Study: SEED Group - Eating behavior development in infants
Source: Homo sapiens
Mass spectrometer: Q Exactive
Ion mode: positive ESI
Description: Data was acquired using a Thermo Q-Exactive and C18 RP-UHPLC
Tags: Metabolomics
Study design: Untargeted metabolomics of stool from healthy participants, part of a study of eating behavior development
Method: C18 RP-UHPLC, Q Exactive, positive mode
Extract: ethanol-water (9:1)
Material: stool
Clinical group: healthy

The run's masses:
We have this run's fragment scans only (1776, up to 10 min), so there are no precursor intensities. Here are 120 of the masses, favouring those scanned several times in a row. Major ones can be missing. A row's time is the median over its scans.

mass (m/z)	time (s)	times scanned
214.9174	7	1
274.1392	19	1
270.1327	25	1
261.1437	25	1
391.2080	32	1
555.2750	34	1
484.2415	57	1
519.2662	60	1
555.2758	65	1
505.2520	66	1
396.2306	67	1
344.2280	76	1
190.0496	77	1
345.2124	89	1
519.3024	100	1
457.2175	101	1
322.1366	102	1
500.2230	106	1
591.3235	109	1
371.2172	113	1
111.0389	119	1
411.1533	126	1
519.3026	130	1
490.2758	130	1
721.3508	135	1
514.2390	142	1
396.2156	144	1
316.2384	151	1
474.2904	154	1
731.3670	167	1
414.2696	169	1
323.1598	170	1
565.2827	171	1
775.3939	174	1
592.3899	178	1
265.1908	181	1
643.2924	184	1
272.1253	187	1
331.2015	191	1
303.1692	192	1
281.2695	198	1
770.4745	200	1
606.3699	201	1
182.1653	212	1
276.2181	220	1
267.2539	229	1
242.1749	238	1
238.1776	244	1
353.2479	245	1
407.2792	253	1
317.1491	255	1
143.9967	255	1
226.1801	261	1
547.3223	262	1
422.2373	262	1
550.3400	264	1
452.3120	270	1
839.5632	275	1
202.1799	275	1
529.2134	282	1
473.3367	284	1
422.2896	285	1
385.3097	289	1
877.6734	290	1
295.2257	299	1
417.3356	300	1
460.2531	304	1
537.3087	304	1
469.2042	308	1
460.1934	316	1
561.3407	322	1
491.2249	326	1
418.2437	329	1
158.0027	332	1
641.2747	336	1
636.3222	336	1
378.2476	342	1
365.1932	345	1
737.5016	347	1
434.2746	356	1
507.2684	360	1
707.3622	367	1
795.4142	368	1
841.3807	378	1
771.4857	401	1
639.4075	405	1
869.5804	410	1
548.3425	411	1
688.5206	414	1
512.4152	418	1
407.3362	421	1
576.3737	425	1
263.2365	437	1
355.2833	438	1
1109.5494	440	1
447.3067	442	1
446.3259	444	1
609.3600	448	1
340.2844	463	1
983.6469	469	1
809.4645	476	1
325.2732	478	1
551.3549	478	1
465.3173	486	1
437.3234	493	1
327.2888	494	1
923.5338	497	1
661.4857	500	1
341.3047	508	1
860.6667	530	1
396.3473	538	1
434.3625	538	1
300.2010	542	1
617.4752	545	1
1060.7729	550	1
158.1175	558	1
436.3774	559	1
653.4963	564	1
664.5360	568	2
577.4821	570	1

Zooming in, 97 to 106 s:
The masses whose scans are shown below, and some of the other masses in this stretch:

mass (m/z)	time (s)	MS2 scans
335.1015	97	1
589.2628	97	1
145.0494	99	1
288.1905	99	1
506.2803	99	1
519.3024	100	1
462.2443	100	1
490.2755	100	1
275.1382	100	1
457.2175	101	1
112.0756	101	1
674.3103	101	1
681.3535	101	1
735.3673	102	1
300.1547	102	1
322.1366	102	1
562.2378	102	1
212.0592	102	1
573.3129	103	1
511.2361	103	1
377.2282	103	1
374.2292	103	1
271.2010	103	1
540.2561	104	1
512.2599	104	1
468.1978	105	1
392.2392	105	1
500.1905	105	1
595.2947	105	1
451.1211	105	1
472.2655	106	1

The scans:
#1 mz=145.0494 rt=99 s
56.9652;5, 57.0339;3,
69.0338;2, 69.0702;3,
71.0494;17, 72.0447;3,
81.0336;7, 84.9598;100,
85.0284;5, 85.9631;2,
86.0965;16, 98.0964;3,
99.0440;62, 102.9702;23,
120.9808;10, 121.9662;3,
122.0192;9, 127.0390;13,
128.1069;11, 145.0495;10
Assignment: Losses from the precursor: H2O to 127.0390, CH2O2 to 99.0440, C2H2O3 to 71.0494. Low-mass fragments fit 127.0390 C6H7O3+, 99.0440 C5H7O2+, 85.0284 C4H5O2+, 81.0336 C5H5O+, 71.0494 C4H7O+.

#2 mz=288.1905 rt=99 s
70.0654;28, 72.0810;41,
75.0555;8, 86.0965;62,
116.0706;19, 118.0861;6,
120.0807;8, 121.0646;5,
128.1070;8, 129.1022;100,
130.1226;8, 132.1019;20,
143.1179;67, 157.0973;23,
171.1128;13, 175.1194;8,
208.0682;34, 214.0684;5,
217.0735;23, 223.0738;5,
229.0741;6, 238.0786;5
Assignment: Ion C13H26N3O4+, likely [M+H]+ of C13H25N3O4; structure open. Confidence 0.95.
Ranked candidates for C13H25N3O4 [M+H]+: Gly-Ile-Val, CCC(C)C(NC(=O)CN)C(=O)NC(C(=O)O)C(C)C 7%; Gly-Val-Ile, CCC(C)C(NC(=O)C(NC(=O)CN)C(C)C)C(=O)O 6%; something else 87%

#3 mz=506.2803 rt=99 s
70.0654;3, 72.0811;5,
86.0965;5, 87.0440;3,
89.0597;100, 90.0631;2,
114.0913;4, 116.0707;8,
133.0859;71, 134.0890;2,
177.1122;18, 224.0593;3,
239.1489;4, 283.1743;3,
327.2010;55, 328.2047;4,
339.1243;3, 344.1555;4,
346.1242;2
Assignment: Ion C20H44NO13+, likely [M+NH4]+ of C20H40O13; structure open. Confidence 0.95. Likely class: Organooxygen compounds.
Ranked candidates for C20H40O13 [M+NH4]+: OCCOCCOCCOCCOCCOCCOCCOC1OC(CO)C(O)C(O)C1O (in silico) 20%; something else 80%

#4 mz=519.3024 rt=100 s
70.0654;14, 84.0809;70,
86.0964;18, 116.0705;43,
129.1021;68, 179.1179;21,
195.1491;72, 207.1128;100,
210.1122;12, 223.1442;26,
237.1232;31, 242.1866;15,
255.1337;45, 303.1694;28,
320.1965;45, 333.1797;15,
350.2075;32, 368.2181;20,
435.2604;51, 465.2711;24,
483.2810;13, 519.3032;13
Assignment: Ion C23H43N4O9+, likely [M+H]+ of C23H42N4O9; structure open. Confidence 0.80.

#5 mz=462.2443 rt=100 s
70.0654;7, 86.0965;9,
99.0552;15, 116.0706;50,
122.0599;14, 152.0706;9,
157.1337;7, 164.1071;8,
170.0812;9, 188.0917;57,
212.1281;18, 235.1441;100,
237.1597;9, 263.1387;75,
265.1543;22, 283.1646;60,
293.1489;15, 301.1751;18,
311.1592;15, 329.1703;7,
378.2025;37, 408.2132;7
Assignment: Ion C20H36N3O9+, likely [M+H]+ of C20H35N3O9; structure open. Confidence 0.88.
Ranked candidates for C20H35N3O9 [M+H]+: CC(C)CC(NC(=O)C(C)NCC(=O)C(O)C(O)C(O)CO)C(=O)N1CCCC1C(=O)O (in silico) 7%; CCC(C)C(NC(=O)C(C)NCC(=O)C(O)C(O)C(O)CO)C(=O)N1CCCC1C(=O)O (in silico) 5%; something else 88%

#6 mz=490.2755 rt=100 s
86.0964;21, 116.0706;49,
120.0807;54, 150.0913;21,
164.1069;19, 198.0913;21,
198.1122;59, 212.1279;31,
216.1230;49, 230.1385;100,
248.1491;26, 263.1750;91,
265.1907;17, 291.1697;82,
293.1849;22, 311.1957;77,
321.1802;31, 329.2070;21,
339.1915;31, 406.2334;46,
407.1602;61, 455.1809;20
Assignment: Ion C22H40N3O9+, likely [M+H]+ of C22H39N3O9; structure open. Confidence 0.89. Likely class: Carboxylic acids and derivatives.

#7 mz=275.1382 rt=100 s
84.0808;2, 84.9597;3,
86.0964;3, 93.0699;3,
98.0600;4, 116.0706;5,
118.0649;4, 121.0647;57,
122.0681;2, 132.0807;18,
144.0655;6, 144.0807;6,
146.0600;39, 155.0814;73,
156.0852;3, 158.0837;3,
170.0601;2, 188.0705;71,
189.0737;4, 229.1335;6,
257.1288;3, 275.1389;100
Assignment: Ion C15H19N2O3+, likely [M+H]+ of C15H18N2O3; structure open. This scan alone may not settle the call. Confidence 0.83.

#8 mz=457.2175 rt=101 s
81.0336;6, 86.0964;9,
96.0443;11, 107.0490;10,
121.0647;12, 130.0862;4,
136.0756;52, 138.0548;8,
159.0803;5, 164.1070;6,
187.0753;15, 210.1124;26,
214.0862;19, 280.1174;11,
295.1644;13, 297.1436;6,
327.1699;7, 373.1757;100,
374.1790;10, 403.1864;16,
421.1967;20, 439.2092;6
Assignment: Ion C21H33N2O9+, likely [M+H]+ of C21H32N2O9; structure open. Confidence 0.93. Likely class: Carboxylic acids and derivatives.

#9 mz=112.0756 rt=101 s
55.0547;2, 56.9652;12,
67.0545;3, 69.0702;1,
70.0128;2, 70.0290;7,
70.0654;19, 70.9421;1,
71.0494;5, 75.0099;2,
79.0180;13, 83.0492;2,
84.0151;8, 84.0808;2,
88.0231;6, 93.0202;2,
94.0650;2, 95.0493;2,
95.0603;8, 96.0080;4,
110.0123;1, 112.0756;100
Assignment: Composition C6H10NO+; not identified further.

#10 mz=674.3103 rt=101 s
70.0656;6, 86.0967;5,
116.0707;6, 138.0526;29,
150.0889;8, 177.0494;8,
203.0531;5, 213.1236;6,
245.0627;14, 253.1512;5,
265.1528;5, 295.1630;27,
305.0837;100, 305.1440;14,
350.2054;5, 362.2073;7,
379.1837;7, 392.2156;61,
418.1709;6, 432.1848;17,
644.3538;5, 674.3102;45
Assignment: Low-mass fragments fit 116.0707 C5H10NO2+, 86.0967 C5H12N+, 70.0656 C4H8N+.

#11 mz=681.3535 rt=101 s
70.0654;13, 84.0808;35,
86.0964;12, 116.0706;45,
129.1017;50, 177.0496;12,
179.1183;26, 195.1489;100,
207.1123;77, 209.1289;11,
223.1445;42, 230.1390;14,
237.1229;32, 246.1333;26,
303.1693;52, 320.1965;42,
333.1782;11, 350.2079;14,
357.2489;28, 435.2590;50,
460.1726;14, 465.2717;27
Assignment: Losses from the precursor: C12H20O10 to 357.2489. Low-mass fragments fit 116.0706 C5H10NO2+, 86.0964 C5H12N+, 84.0808 C5H10N+, 70.0654 C4H8N+.

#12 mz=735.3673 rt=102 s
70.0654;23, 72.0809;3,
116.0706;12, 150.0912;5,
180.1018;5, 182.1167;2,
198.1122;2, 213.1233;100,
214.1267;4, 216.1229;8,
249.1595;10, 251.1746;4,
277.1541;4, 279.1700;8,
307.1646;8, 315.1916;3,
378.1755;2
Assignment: Low-mass fragments fit 116.0706 C5H10NO2+, 70.0654 C4H8N+.

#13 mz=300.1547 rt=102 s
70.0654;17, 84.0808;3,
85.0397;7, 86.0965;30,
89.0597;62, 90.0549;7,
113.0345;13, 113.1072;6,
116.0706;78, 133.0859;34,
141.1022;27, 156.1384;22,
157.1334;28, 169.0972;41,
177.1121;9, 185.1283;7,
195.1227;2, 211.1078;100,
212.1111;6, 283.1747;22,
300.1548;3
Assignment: Ion formula probably C13H22N3O5+. The call may need more than this one scan. Confidence 0.76.

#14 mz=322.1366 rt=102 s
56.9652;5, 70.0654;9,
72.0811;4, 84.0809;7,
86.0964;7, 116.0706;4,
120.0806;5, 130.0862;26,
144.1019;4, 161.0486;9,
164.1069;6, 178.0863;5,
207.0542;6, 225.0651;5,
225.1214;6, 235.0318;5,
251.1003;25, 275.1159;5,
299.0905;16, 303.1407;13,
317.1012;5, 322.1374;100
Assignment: Low-mass fragments fit 130.0862 C6H12NO2+, 120.0806 C8H10N+, 86.0964 C5H12N+, 84.0809 C5H10N+, 70.0654 C4H8N+.

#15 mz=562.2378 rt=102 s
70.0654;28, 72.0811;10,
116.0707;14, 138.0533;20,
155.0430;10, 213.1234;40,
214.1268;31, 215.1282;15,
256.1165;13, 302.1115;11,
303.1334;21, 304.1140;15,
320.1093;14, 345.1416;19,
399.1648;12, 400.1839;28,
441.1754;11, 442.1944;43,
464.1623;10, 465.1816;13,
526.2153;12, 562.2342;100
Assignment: Ion C25H37N3NaO10+, likely [M+Na]+ of C25H37N3O10; structure open. Confidence 0.97. Likely class: Carboxylic acids and derivatives.
Ranked candidates for C25H37N3O10 [M+Na]+: CC(C)C(NCC(=O)C(O)C(O)C(O)CO)C(=O)NC(Cc1ccc(O)cc1)C(=O)N1CCCC1C(=O)O (in silico) 11%; something else 89%

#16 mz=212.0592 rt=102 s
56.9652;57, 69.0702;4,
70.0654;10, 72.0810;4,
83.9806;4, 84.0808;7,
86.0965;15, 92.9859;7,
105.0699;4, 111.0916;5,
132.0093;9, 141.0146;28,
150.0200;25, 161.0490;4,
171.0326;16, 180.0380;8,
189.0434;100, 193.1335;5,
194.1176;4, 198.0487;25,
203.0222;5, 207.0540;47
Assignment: Low-mass fragments fit 111.0916 C6H11N2+, 86.0965 C5H12N+, 84.0808 C5H10N+, 70.0654 C4H8N+.

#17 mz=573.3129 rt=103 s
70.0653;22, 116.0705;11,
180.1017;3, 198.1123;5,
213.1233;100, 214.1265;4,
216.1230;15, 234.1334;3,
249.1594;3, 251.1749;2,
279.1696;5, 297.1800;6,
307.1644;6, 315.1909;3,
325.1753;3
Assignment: Ion formula probably C26H45N4O10+. Confidence 0.88.

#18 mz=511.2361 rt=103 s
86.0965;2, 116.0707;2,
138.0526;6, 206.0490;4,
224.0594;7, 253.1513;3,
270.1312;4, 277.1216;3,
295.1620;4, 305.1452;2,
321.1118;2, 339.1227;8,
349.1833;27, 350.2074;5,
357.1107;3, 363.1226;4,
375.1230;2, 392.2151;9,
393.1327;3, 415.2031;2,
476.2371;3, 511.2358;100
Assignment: Comes out with scan 3, and together they fit one molecule, C20H40O13, as [M+NH4]+ there and [M+Na]+ here. So this ion is probably C20H40NaO13+.

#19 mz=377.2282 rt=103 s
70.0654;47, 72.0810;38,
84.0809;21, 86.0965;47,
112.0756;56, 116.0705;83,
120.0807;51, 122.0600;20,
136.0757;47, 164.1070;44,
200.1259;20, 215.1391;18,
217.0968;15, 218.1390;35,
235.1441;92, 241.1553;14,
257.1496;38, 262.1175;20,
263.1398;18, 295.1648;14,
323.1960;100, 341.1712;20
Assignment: Ion C17H33N2O7+, likely [M+H]+ of C17H32N2O7; structure open. This scan alone may not settle the call. Confidence 0.78.

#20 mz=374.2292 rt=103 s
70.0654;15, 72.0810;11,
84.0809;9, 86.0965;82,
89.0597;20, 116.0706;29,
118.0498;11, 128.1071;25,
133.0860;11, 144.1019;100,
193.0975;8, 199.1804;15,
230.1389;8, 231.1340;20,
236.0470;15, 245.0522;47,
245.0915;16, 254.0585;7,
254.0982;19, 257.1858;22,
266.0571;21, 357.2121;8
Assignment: Ion C17H32N3O6+, likely [M+H]+ of C17H31N3O6; structure open. Confidence 0.90.

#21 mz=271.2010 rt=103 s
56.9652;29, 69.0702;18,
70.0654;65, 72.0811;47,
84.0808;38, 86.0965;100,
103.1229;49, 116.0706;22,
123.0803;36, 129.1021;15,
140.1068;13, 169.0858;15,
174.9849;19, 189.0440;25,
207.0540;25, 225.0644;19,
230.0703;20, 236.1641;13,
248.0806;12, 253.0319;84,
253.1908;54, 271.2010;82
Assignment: Ion formula probably C14H27N2O3+. Confidence 0.52.

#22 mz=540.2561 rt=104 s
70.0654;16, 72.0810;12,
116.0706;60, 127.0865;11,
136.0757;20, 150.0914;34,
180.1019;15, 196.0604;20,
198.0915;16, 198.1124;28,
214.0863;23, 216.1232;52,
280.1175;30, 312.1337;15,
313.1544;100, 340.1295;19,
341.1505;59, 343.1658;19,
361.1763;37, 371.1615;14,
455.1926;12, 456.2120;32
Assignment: Appears at about the same time as scan 15, and the two masses fit one molecule, C25H37N3O10, as [M+Na]+ there and [M+H]+ here. The ion is then C25H38N3O10+.
Ranked candidates for C25H37N3O10 [M+H]+: CC(C)C(NCC(=O)C(O)C(O)C(O)CO)C(=O)NC(Cc1ccc(O)cc1)C(=O)N1CCCC1C(=O)O (in silico) 11%; CC(C)C(NC(=O)C(Cc1ccc(O)cc1)NCC(=O)C(O)C(O)C(O)CO)C(=O)N1CCCC1C(=O)O (in silico) 6%; something else 83%

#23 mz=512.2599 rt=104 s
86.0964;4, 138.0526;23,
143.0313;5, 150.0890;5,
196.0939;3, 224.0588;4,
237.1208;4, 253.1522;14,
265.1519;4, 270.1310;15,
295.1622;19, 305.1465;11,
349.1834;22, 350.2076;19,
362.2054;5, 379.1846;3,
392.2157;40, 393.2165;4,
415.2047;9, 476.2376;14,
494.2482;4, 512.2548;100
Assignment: Ion C22H39N3NaO9+, likely [M+Na]+ of C22H39N3O9; structure open. Confidence 0.97. Likely class: Carboxylic acids and derivatives.

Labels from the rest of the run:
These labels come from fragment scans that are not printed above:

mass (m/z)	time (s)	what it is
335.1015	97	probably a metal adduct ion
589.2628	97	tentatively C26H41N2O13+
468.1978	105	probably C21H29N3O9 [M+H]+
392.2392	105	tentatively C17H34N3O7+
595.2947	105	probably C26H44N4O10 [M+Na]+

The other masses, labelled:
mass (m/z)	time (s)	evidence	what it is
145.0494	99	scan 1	unknown
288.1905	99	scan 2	probably C13H25N3O4 [M+H]+
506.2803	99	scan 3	probably C20H40O13 [M+NH4]+
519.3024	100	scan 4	probably C23H42N4O9 [M+H]+
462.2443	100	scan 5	probably C20H35N3O9 [M+H]+
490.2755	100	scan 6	probably C22H39N3O9 [M+H]+
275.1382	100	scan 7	probably C15H18N2O3 [M+H]+
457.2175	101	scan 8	probably C21H32N2O9 [M+H]+
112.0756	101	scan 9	probably C6H10NO+
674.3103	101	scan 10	unknown
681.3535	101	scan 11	unknown
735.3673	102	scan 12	unknown
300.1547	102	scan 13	tentatively C13H22N3O5+
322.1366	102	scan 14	unknown
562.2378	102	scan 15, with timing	probably [M+Na]+ of the molecule that gives 540.2561 (C25H37N3O10)
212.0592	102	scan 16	unknown
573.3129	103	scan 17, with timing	probably [M+H]+ of the molecule that gives 595.2947 (C26H44N4O10)
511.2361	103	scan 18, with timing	probably [M+Na]+ of the molecule that gives 506.2803 (C20H40O13)
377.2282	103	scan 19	probably C17H32N2O7 [M+H]+
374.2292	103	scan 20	probably C17H31N3O6 [M+H]+
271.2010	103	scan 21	tentatively C14H27N2O3+
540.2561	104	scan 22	probably C25H37N3O10 [M+H]+
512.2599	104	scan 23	probably C22H39N3O9 [M+Na]+
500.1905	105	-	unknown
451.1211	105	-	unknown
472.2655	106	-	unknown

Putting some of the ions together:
- At 99 s, 2 masses probably come from one molecule, C20H40O13: 506.2803 [M+NH4]+ and 511.2361 [M+Na]+.
- At 104 s, 2 masses probably come from one molecule, C25H37N3O10: 540.2561 [M+H]+ and 562.2378 [M+Na]+.
- At 105 s, 2 masses probably come from one molecule, C26H44N4O10: 595.2947 [M+Na]+ and 573.3129 [M+H]+.